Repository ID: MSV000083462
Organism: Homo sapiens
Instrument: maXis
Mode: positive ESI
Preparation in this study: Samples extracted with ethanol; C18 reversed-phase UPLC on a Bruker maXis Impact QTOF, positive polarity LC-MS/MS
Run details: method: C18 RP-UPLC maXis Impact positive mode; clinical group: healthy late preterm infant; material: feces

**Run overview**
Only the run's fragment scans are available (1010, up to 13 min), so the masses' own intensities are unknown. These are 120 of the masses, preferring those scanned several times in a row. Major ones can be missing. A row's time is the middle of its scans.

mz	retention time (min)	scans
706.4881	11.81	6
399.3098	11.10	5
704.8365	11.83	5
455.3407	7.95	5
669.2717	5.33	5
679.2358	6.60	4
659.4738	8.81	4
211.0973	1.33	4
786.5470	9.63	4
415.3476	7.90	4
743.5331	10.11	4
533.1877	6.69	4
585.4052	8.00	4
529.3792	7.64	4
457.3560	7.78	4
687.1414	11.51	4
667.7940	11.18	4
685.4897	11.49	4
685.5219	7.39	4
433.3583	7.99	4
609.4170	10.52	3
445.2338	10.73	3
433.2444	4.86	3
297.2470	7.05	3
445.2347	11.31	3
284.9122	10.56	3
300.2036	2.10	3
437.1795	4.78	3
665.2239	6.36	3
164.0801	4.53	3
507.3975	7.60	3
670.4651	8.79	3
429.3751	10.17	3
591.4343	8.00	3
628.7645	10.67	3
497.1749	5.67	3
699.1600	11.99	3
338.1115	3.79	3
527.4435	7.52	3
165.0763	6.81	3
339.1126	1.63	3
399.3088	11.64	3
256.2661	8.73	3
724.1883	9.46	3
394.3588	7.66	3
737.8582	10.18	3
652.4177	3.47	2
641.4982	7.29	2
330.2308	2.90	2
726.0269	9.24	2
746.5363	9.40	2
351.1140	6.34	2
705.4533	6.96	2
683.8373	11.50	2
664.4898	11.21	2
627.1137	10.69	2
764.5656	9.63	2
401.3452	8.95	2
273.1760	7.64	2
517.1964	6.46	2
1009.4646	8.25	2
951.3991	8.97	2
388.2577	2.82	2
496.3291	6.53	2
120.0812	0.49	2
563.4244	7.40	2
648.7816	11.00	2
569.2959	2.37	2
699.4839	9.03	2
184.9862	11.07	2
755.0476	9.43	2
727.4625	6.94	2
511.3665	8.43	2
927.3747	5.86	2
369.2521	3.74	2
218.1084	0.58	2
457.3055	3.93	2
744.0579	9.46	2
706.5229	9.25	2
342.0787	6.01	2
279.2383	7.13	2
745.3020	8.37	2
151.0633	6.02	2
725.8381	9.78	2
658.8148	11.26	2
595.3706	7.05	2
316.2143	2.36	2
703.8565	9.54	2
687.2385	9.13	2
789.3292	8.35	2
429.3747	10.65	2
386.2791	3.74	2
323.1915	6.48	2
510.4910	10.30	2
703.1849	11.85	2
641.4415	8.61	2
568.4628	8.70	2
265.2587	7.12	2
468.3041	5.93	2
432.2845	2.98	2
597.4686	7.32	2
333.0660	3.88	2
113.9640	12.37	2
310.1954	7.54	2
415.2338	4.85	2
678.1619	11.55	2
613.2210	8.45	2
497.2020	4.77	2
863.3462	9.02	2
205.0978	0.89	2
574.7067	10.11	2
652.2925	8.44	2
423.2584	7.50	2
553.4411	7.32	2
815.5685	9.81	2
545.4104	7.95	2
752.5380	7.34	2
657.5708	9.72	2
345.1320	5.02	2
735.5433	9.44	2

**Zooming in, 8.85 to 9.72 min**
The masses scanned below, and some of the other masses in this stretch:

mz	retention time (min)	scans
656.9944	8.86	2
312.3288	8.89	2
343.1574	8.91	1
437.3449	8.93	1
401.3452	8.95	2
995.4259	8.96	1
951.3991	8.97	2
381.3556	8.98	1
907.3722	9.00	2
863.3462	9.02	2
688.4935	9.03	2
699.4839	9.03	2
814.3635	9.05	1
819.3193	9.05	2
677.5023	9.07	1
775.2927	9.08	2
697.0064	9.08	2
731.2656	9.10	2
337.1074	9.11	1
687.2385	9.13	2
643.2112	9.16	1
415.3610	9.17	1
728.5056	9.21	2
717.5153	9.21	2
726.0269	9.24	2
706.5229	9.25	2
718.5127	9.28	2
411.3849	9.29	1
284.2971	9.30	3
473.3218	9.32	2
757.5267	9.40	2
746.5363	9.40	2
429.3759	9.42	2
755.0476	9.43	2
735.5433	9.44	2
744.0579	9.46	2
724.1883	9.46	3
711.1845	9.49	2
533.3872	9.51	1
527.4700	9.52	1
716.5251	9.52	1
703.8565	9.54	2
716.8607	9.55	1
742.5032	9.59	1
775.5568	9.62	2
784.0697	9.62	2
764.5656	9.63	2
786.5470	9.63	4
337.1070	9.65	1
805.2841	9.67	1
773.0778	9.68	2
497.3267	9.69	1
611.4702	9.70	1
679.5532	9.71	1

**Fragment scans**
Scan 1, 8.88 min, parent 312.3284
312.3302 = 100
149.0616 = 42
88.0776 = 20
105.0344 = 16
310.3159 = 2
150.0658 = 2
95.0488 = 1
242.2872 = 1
Best ion formula, uncertain: C20H42NO+. A better scan would help confirm this.

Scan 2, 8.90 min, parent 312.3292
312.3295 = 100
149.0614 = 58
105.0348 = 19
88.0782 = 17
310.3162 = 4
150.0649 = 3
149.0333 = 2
Best ion formula, uncertain: C20H42NO+. A better scan would help confirm this.

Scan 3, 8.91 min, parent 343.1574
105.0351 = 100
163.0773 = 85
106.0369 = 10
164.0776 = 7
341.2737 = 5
Tentatively Di(propylene glycol) dibenzoate, CC(COCC(C)OC(=O)c1ccccc1)OC(=O)c1ccccc1 or a related isomer (C20H22O5, [M+H]+). A better scan would help confirm this. Confidence 0.55.
Chance of each structure for C20H22O5 [M+H]+:
- Di(propylene glycol) dibenzoate, CC(COCC(C)OC(=O)c1ccccc1)OC(=O)c1ccccc1 (0.40)
- 3-(3-benzoyloxypropoxy)propyl benzoate, O=C(OCCCOCCCOC(=O)c1ccccc1)c1ccccc1 (0.18)
- 2-(2-benzoyloxypropoxy)propyl benzoate, CC(COC(=O)c1ccccc1)OCC(C)OC(=O)c1ccccc1 (0.12)
- 3-(2-benzoyloxypropoxy)propyl benzoate, CC(COCCCOC(=O)c1ccccc1)OC(=O)c1ccccc1 (0.07)
- none of these (0.23)
Annotated peaks:
- 105.0351 = C7H5O+
- 163.0773 = C10H11O2+ loss of C10H12O3

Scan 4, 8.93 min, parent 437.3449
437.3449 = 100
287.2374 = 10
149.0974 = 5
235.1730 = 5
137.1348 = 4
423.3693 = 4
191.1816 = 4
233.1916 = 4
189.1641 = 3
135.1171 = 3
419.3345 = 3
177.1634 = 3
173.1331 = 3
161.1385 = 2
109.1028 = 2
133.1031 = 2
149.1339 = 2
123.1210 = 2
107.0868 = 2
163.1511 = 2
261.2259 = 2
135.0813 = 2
Best ion formula, uncertain: C30H45O2+. Confidence 0.57.
Annotated peaks:
- 107.0868 = C8H11+
- 109.1028 = C8H13+
- 133.1031 = C10H13+
- 135.0813 = C9H11O+
- 135.1171 = C10H15+
- 137.1348 = C10H17+
- 149.0974 = C10H13O+
- 149.1339 = C11H17+
- 173.1331 = C13H17+
- 177.1634 = C13H21+
- 189.1641 = C14H21+
- 191.1816 = C14H23+
- 233.1916 = C16H25O+
- 235.1730 = C15H23O2+
- 261.2259 = C18H29O+ loss of C12H16O
- 287.2374 = C20H31O+ loss of C10H14O
- 419.3345 = C30H43O+ loss of H2O
- 437.3449 = C30H45O2+ (precursor)

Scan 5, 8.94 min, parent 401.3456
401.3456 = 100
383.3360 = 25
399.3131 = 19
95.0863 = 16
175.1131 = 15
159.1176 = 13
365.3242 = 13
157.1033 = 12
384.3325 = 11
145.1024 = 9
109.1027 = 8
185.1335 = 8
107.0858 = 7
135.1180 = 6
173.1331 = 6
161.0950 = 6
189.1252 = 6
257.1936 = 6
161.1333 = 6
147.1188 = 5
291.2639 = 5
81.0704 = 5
Likely formula C27H44O2 ([M+H]+, ion C27H45O2+). Confidence 0.79. Class: Steroids and steroid derivatives. A better scan would help confirm this.
Chance of each structure for C27H44O2 [M+H]+:
- 7-Oxocholesterol, CC(C)CCCC(C)C1CCC2C3C(=O)C=C4CC(O)CCC4(C)C3CCC12C (0.43)
- 5.alpha.Cholest-7-ene-3.beta.ol-6-one, CC(C)CCCC(C)C1CCC2C3=CC(=O)C4CC(O)CCC4(C)C3CCC21C (0.14)
- alfacalcidol, C=C1C(=CC=C2CCCC3(C)C2CCC3C(C)CCCC(C)C)CC(O)CC1O (0.08)
- CCCCCCCCC1CCC2C3C(=O)C=C4CC(O)CCC4(C)C3CCC12C (0.05)
- CC(C)CCCC(C)C1CCC2C3CC(=O)C4C(=O)CCCC4(C)C3CCC12C (0.05)
- none of these (0.25)
Annotated peaks:
- 81.0704 = C6H9+
- 95.0863 = C7H11+
- 107.0858 = C8H11+
- 109.1027 = C8H13+
- 135.1180 = C10H15+
- 145.1024 = C11H13+
- 147.1188 = C11H15+
- 157.1033 = C12H13+
- 159.1176 = C12H15+
- 161.1333 = C12H17+
- 173.1331 = C13H17+
- 175.1131 = C12H15O+
- 185.1335 = C14H17+
- 257.1936 = C18H25O+ loss of C9H20O
- 365.3242 = C27H41+ loss of 2 H2O
- 383.3360 = C27H43O+ loss of H2O
- 401.3456 = C27H45O2+ (precursor)

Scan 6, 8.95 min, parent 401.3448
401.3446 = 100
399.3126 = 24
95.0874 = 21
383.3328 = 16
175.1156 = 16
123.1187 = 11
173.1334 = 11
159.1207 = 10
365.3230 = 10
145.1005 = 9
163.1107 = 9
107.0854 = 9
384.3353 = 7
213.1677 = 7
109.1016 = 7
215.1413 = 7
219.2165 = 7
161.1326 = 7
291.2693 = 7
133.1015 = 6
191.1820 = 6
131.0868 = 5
Likely formula C27H44O2 ([M+H]+, ion C27H45O2+). A better scan would help confirm this. Confidence 0.72.
Chance of each structure for C27H44O2 [M+H]+:
- 7-Oxocholesterol, CC(C)CCCC(C)C1CCC2C3C(=O)C=C4CC(O)CCC4(C)C3CCC12C (0.34)
- 5.alpha.Cholest-7-ene-3.beta.ol-6-one, CC(C)CCCC(C)C1CCC2C3=CC(=O)C4CC(O)CCC4(C)C3CCC21C (0.07)
- C=C1CCC(O)CC1=CC=C1CC(O)CC2(C)C1CCC2C(C)CCCC(C)C (0.06)
- CC(C)CCCC(C)C1CCC2C3=C(C(=O)CC21C)C1(C)CCC(O)CC1CC3 (0.05)
- Colestolone, CC(C)CCCC(C)C1CC(=O)C2=C3CCC4CC(O)CCC4(C)C3CCC21C (0.04)
- none of these (0.44)
Annotated peaks:
- 95.0874 = C7H11+
- 107.0854 = C8H11+
- 109.1016 = C8H13+
- 123.1187 = C9H15+
- 131.0868 = C10H11+
- 133.1015 = C10H13+
- 145.1005 = C11H13+
- 161.1326 = C12H17+
- 173.1334 = C13H17+
- 191.1820 = C14H23+
- 291.2693 = C20H35O+ loss of C7H10O
- 365.3230 = C27H41+ loss of 2 H2O
- 383.3328 = C27H43O+ loss of H2O
- 401.3446 = C27H45O2+ (precursor)

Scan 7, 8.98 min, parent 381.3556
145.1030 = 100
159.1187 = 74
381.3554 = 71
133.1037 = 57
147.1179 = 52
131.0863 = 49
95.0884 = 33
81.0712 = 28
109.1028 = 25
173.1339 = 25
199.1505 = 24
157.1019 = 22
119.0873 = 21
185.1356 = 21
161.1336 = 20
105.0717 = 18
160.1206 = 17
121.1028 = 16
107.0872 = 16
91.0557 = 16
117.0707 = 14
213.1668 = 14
Likely formula C28H48O2 ([M+H-2H2O]+, ion C28H45+). Confidence 0.72.
Annotated peaks:
- 81.0712 = C6H9+
- 91.0557 = C7H7+
- 105.0717 = C8H9+
- 107.0872 = C8H11+
- 109.1028 = C8H13+
- 117.0707 = C9H9+
- 119.0873 = C9H11+
- 121.1028 = C9H13+
- 131.0863 = C10H11+
- 133.1037 = C10H13+
- 145.1030 = C11H13+
- 147.1179 = C11H15+
- 157.1019 = C12H13+
- 159.1187 = C12H15+
- 161.1336 = C12H17+
- 173.1339 = C13H17+
- 185.1356 = C14H17+ loss of C14H28
- 199.1505 = C15H19+ loss of C13H26
- 213.1668 = C16H21+ loss of C12H24
- 381.3554 = C28H45+ (precursor)

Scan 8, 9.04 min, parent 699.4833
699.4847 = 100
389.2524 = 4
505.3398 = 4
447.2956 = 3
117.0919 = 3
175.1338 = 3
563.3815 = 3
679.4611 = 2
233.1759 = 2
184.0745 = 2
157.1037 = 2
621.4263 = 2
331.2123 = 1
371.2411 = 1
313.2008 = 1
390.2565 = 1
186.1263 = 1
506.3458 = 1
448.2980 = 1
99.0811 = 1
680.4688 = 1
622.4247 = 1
Best ion formula, uncertain: C38H69NO8P+. What was isolated is the M+1 isotope of that ion.

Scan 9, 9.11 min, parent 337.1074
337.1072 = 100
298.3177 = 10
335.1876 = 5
Best ion formula, uncertain: C18H18NaO5+. A better scan would help confirm this.

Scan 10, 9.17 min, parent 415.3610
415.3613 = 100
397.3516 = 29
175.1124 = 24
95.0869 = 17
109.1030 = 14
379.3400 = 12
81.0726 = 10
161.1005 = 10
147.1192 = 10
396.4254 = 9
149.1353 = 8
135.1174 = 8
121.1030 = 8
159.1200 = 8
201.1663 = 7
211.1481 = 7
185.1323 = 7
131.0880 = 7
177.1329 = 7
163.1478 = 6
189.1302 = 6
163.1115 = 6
Likely formula C28H46O2 ([M+H]+, ion C28H47O2+). Confidence 0.89.
Chance of each structure for C28H46O2 [M+H]+:
- CC(C)C(C)CCC(C)C1CCC2C3C(C=O)=C4CC(O)CCC4(C)C3CCC12C (0.14)
- 7-Ketocampesterol, CC(C)C(C)CCC(C)C1CCC2C3C(=O)C=C4CC(O)CCC4(C)C3CCC12C (0.08)
- CC(CCCC(C)(C)C)C1CCC2C3C(=O)C=C4CC(O)CCC4(C)C3CCC12C (0.05)
- CCC(CCCC1CCC2C3C(=O)C=C4CC(O)CCC4(C)C3CCC12C)C(C)C (0.05)
- none of these (0.68)
Annotated peaks:
- 95.0869 = C7H11+
- 109.1030 = C8H13+
- 121.1030 = C9H13+
- 131.0880 = C10H11+
- 135.1174 = C10H15+
- 147.1192 = C11H15+
- 163.1115 = C11H15O+
- 163.1478 = C12H19+
- 175.1124 = C12H15O+
- 185.1323 = C14H17+
- 189.1302 = C13H17O+
- 201.1663 = C15H21+
- 211.1481 = C16H19+
- 379.3400 = C28H43+ loss of 2 H2O
- 397.3516 = C28H45O+ loss of H2O
- 415.3613 = C28H47O2+ (precursor)

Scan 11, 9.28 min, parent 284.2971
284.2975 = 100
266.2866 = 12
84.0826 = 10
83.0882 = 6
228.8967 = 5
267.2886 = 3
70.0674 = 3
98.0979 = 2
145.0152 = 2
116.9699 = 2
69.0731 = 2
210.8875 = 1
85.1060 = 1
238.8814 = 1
Best ion formula, uncertain: C18H38NO+. A better scan would help confirm this. Confidence 0.87.
Annotated peaks:
- 70.0674 = C4H8N+
- 84.0826 = C5H10N+
- 98.0979 = C6H12N+ loss of C12H26O
- 266.2866 = C18H36N+ loss of H2O
- 284.2975 = C18H38NO+ (precursor)

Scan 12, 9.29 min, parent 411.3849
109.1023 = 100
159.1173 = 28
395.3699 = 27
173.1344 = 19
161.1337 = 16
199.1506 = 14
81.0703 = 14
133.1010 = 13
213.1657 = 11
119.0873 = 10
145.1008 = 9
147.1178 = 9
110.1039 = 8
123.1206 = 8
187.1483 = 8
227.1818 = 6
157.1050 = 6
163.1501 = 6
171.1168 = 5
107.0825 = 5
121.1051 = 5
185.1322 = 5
Likely formula C26H50O3 ([M+H]+, ion C26H51O3+). A better scan would help confirm this. Confidence 0.86.
Annotated peaks:
- 81.0703 = C6H9+
- 109.1023 = C8H13+
- 119.0873 = C9H11+
- 133.1010 = C10H13+
- 145.1008 = C11H13+
- 147.1178 = C11H15+
- 159.1173 = C12H15+
- 161.1337 = C12H17+
- 163.1501 = C12H19+
- 173.1344 = C13H17+
- 187.1483 = C14H19+

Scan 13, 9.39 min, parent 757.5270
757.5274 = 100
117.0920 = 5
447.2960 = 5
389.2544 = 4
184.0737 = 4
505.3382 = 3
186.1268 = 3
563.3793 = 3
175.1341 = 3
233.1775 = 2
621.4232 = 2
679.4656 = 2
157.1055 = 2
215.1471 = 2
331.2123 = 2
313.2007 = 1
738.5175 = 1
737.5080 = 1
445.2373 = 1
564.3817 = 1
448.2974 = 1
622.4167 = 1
Best ion formula, uncertain: C42H75N2NaO6P+. Another ion of the same compound would help confirm this. Confidence 0.86.
Annotated peaks:
- 117.0920 = C6H13O2+
- 175.1341 = C9H19O3+
- 757.5274 = C42H75N2NaO6P+ (precursor)

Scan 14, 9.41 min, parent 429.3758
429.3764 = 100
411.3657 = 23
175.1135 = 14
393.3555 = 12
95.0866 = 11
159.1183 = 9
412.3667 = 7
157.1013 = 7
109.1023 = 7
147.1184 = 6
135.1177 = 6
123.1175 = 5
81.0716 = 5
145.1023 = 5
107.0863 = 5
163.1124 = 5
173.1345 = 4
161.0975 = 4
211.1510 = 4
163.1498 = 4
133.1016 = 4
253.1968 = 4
Tentatively CCC(CCC(C)C1CCC2C3C(=O)C=C4CC(O)CCC4(C)C3CCC12C)C(C)C or a related isomer (C29H48O2, [M+H]+). Confidence 0.51. Class: Steroids and steroid derivatives.
Chance of each structure for C29H48O2 [M+H]+:
- CCC(CCC(C)C1CCC2C3C(=O)C=C4CC(O)CCC4(C)C3CCC12C)C(C)C (0.35)
- CCC(CCC(C)C1CCC2C3C(C=O)=C4CC(O)CCC4(C)C3CCC12C)C(C)C (0.07)
- Stigmastane-3,6-dione, CCC(CCC(C)C1CCC2C3CC(=O)C4CC(=O)CCC4(C)C3CCC12C)C(C)C (0.05)
- none of these (0.53)
Annotated peaks:
- 81.0716 = C6H9+
- 95.0866 = C7H11+
- 107.0863 = C8H11+
- 109.1023 = C8H13+
- 123.1175 = C9H15+
- 133.1016 = C10H13+
- 135.1177 = C10H15+
- 145.1023 = C11H13+
- 147.1184 = C11H15+
- 157.1013 = C12H13+
- 159.1183 = C12H15+
- 161.0975 = C11H13O+
- 163.1124 = C11H15O+
- 163.1498 = C12H19+
- 173.1345 = C13H17+
- 175.1135 = C12H15O+
- 211.1510 = C16H19+
- 393.3555 = C29H45+ loss of 2 H2O
- 411.3657 = C29H47O+ loss of H2O
- 429.3764 = C29H49O2+ (precursor)

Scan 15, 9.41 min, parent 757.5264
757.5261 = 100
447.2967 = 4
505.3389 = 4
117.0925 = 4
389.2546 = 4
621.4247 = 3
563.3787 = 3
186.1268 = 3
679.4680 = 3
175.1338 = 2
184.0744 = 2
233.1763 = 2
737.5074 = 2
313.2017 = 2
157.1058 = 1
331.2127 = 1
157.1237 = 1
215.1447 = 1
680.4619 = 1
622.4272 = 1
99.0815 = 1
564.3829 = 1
Best ion formula, uncertain: C42H75N2NaO6P+. Another ion of the same compound would help confirm this. Confidence 0.85.
Annotated peaks:
- 99.0815 = C6H11O+
- 117.0925 = C6H13O2+
- 157.1237 = C9H17O2+
- 175.1338 = C9H19O3+
- 215.1447 = C15H19O+
- 757.5261 = C42H75N2NaO6P+ (precursor)

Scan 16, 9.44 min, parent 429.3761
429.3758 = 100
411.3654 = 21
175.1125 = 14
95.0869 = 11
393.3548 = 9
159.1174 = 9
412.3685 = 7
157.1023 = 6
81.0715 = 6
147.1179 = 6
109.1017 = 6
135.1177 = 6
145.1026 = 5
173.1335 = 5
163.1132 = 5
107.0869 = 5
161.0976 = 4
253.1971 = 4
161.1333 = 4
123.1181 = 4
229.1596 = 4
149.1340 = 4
Tentatively CCC(CCC(C)C1CCC2C3C(=O)C=C4CC(O)CCC4(C)C3CCC12C)C(C)C or a related isomer (C29H48O2, [M+H]+). Confidence 0.51. Class: Steroids and steroid derivatives.
Chance of each structure for C29H48O2 [M+H]+:
- CCC(CCC(C)C1CCC2C3C(=O)C=C4CC(O)CCC4(C)C3CCC12C)C(C)C (0.35)
- CCC(CCC(C)C1CCC2C3C(C=O)=C4CC(O)CCC4(C)C3CCC12C)C(C)C (0.07)
- Stigmastane-3,6-dione, CCC(CCC(C)C1CCC2C3CC(=O)C4CC(=O)CCC4(C)C3CCC12C)C(C)C (0.05)
- none of these (0.53)
Annotated peaks:
- 81.0715 = C6H9+
- 95.0869 = C7H11+
- 107.0869 = C8H11+
- 109.1017 = C8H13+
- 123.1181 = C9H15+
- 135.1177 = C10H15+
- 145.1026 = C11H13+
- 147.1179 = C11H15+
- 149.1340 = C11H17+
- 157.1023 = C12H13+
- 159.1174 = C12H15+
- 161.0976 = C11H13O+
- 161.1333 = C12H17+
- 163.1132 = C11H15O+
- 173.1335 = C13H17+
- 175.1125 = C12H15O+
- 229.1596 = C16H21O+
- 393.3548 = C29H45+ loss of 2 H2O
- 411.3654 = C29H47O+ loss of H2O
- 429.3758 = C29H49O2+ (precursor)

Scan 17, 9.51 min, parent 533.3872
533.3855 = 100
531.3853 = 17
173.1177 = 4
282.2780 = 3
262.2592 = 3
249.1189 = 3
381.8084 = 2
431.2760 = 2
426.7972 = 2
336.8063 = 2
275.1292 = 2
Best ion formula, uncertain: C30H54NaO6+. Another ion of the same compound would help confirm this.

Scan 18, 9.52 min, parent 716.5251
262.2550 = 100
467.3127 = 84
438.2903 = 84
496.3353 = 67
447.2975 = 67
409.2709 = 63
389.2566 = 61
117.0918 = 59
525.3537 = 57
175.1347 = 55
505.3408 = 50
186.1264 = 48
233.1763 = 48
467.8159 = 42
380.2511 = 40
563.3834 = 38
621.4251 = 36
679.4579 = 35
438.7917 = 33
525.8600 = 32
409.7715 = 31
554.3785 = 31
Tentatively the lipid PE 34:2 (C39H74NO8P, [M+H]+). A better scan would help confirm this. Confidence 0.67.
Annotated peaks:
- 117.0918 = C6H13O2+
- 175.1347 = C9H19O3+
- 233.1763 = C12H25O4+
- 262.2550 = C18H32N+
- 409.2709 = C20H42O6P+
- 467.3127 = C23H48O7P+
- 525.3537 = C26H54O8P+ loss of C13H21N
- 621.4251 = C36H62O6P+

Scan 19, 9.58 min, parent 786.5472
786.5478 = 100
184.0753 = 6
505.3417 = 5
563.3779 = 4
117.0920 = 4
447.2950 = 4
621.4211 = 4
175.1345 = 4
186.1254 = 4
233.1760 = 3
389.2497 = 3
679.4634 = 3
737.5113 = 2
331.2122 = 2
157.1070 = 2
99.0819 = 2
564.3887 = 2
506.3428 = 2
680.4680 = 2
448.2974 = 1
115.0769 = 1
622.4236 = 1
Best ion formula, uncertain: C44H78NNaO7P+. Another ion of the same compound would help confirm this. Confidence 0.72.
Annotated peaks:
- 99.0819 = C6H11O+
- 115.0769 = C6H11O2+
- 117.0920 = C6H13O2+
- 175.1345 = C9H19O3+
- 186.1254 = C11H17NNa+
- 233.1760 = C12H25O4+
- 786.5478 = C44H78NNaO7P+ (precursor)

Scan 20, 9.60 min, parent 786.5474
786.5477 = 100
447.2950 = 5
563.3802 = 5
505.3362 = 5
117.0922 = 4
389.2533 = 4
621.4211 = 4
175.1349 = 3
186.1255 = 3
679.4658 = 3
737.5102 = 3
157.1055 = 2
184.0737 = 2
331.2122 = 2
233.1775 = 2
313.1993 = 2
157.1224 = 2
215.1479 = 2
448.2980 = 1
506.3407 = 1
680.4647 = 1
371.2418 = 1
Probably PC O-36:6, C44H78NO7P, as [M+Na]+. Another ion of the same compound would help confirm this. Confidence 0.71.
Annotated peaks:
- 117.0922 = C6H13O2+
- 157.1224 = C9H17O2+
- 175.1349 = C9H19O3+
- 186.1255 = C11H17NNa+
- 233.1775 = C12H25O4+
- 786.5477 = C44H78NNaO7P+ (precursor)

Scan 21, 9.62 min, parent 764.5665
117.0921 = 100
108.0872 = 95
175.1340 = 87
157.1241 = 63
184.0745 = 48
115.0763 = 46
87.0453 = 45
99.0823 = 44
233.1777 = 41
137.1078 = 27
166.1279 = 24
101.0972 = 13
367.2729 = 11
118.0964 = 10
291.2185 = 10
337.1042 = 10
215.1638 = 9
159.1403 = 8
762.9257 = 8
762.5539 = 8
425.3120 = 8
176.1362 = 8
Comes out with scan 20, and together they fit one molecule, C44H78NO7P, as [M+Na]+ there and [M+H]+ here. Tentatively the lipid PC O-36:6 (C44H78NO7P, [M+H]+). A better scan would help confirm this. Confidence 0.61.
Annotated peaks:
- 87.0453 = C4H7O2+
- 99.0823 = C6H11O+
- 101.0972 = C6H13O+
- 115.0763 = C6H11O2+
- 117.0921 = C6H13O2+
- 157.1241 = C9H17O2+
- 159.1403 = C9H19O2+
- 175.1340 = C9H19O3+
- 184.0745 = C5H15NO4P+
- 215.1638 = C12H23O3+
- 233.1777 = C12H25O4+
- 425.3120 = C28H41O3+

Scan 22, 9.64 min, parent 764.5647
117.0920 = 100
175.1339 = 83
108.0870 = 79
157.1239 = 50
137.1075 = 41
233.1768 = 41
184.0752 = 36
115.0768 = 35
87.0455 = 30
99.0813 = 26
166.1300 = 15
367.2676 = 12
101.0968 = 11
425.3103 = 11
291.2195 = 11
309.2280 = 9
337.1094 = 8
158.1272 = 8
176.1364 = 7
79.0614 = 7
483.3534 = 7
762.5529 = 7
Elutes with scan 20, and together they fit one molecule, C44H78NO7P, as [M+Na]+ there and [M+H]+ here. Tentatively the lipid PC O-36:6 (C44H78NO7P, [M+H]+). A better scan would help confirm this. Confidence 0.66.
Annotated peaks:
- 87.0455 = C4H7O2+
- 99.0813 = C6H11O+
- 101.0968 = C6H13O+
- 115.0768 = C6H11O2+
- 117.0920 = C6H13O2+
- 157.1239 = C9H17O2+
- 175.1339 = C9H19O3+
- 233.1768 = C12H25O4+
- 425.3103 = C28H41O3+
- 483.3534 = C31H47O4+

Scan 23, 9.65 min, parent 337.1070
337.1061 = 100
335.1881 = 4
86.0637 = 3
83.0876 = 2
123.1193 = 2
Best ion formula, uncertain: C18H18NaO5+. A better scan would help confirm this.

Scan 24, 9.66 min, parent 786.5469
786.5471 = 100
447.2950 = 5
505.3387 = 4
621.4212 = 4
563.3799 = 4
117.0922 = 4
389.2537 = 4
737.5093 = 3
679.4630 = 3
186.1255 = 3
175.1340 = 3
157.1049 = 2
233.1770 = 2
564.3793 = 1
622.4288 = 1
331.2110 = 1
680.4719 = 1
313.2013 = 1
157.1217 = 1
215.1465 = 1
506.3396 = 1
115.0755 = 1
Tentatively the lipid PC O-36:6 (C44H78NO7P, [M+Na]+). Another ion of the same compound would help confirm this. Confidence 0.68.
Annotated peaks:
- 115.0755 = C6H11O2+
- 117.0922 = C6H13O2+
- 157.1217 = C9H17O2+
- 175.1340 = C9H19O3+
- 186.1255 = C11H17NNa+
- 215.1465 = C15H19O+
- 233.1770 = C12H25O4+
- 786.5471 = C44H78NNaO7P+ (precursor)

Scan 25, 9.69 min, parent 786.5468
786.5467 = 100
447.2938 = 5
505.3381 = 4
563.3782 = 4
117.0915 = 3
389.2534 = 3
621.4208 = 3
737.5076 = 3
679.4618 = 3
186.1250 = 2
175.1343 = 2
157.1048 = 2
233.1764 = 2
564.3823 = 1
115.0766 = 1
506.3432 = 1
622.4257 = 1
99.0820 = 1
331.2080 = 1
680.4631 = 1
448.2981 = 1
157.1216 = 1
Tentatively the lipid PC O-36:6 (C44H78NO7P, [M+Na]+). Another ion of the same compound would help confirm this. Confidence 0.69.
Annotated peaks:
- 99.0820 = C6H11O+
- 115.0766 = C6H11O2+
- 117.0915 = C6H13O2+
- 157.1216 = C9H17O2+
- 175.1343 = C9H19O3+
- 186.1250 = C11H17NNa+
- 233.1764 = C12H25O4+
- 786.5467 = C44H78NNaO7P+ (precursor)

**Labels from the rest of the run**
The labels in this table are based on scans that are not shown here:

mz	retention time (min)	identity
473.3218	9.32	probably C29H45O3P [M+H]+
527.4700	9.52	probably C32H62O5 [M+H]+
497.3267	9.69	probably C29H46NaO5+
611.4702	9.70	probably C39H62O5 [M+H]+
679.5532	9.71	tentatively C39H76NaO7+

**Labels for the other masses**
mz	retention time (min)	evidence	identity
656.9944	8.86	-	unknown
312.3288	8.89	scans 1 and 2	tentatively C20H42NO+
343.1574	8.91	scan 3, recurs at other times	tentatively Di(propylene glycol) dibenzoate or an isomer, C20H22O5 [M+H]+, usually a lab contaminant (perhaps background, or a peak's tail)
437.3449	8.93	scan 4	tentatively C30H45O2+
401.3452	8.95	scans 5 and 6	probably C27H44O2 [M+H]+
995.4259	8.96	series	probably an ethoxylated polymer, one of a series with steps of C2H4O
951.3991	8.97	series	probably an ethoxylated polymer, one of a series with steps of C2H4O
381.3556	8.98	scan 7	probably C28H48O2 [M+H-2H2O]+
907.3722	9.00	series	probably an ethoxylated polymer, one of a series with steps of C2H4O
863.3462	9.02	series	probably an ethoxylated polymer, one of a series with steps of C2H4O
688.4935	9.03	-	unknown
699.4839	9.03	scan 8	perhaps an isotope peak of C38H69NO8P+
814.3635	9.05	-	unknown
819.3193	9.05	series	probably an ethoxylated polymer, one of a series with steps of C2H4O
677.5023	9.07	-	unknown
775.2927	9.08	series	probably an ethoxylated polymer, one of a series with steps of C2H4O
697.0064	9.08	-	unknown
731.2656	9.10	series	probably an ethoxylated polymer, one of a series with steps of C2H4O
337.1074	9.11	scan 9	tentatively C18H18NaO5+
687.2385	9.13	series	probably an ethoxylated polymer, one of a series with steps of C2H4O
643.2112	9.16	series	probably an ethoxylated polymer, one of a series with steps of C2H4O
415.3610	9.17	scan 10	probably C28H46O2 [M+H]+
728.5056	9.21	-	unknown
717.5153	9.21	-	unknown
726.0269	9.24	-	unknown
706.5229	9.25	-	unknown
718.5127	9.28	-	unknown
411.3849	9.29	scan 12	probably C26H50O3 [M+H]+
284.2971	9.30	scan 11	tentatively C18H38NO+
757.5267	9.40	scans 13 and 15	tentatively C42H75N2NaO6P+
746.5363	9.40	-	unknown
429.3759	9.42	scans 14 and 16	tentatively CCC(CCC(C)C1CCC2C3C(=O)C=C4CC(O)CCC4(C)C3CCC12C)C(C)C or an isomer, C29H48O2 [M+H]+
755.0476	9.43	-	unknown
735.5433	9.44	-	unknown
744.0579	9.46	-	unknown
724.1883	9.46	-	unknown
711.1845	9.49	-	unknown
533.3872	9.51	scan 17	tentatively C30H54NaO6+
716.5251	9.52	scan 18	tentatively PE 34:2, C39H74NO8P [M+H]+
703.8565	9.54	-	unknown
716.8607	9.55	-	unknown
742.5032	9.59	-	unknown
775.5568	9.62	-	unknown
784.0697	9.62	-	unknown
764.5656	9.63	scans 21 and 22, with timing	probably [M+H]+ of the molecule that gives 786.5470 (likely PC O-36:6)
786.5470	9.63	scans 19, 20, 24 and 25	likely PC O-36:6, C44H78NO7P [M+Na]+
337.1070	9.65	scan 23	tentatively C18H18NaO5+
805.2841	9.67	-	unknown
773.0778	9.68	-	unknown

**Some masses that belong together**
- At 9.63 min, 2 masses probably come from one molecule, likely PC O-36:6 (C44H78NO7P): 786.5470 [M+Na]+ and 764.5656 [M+H]+.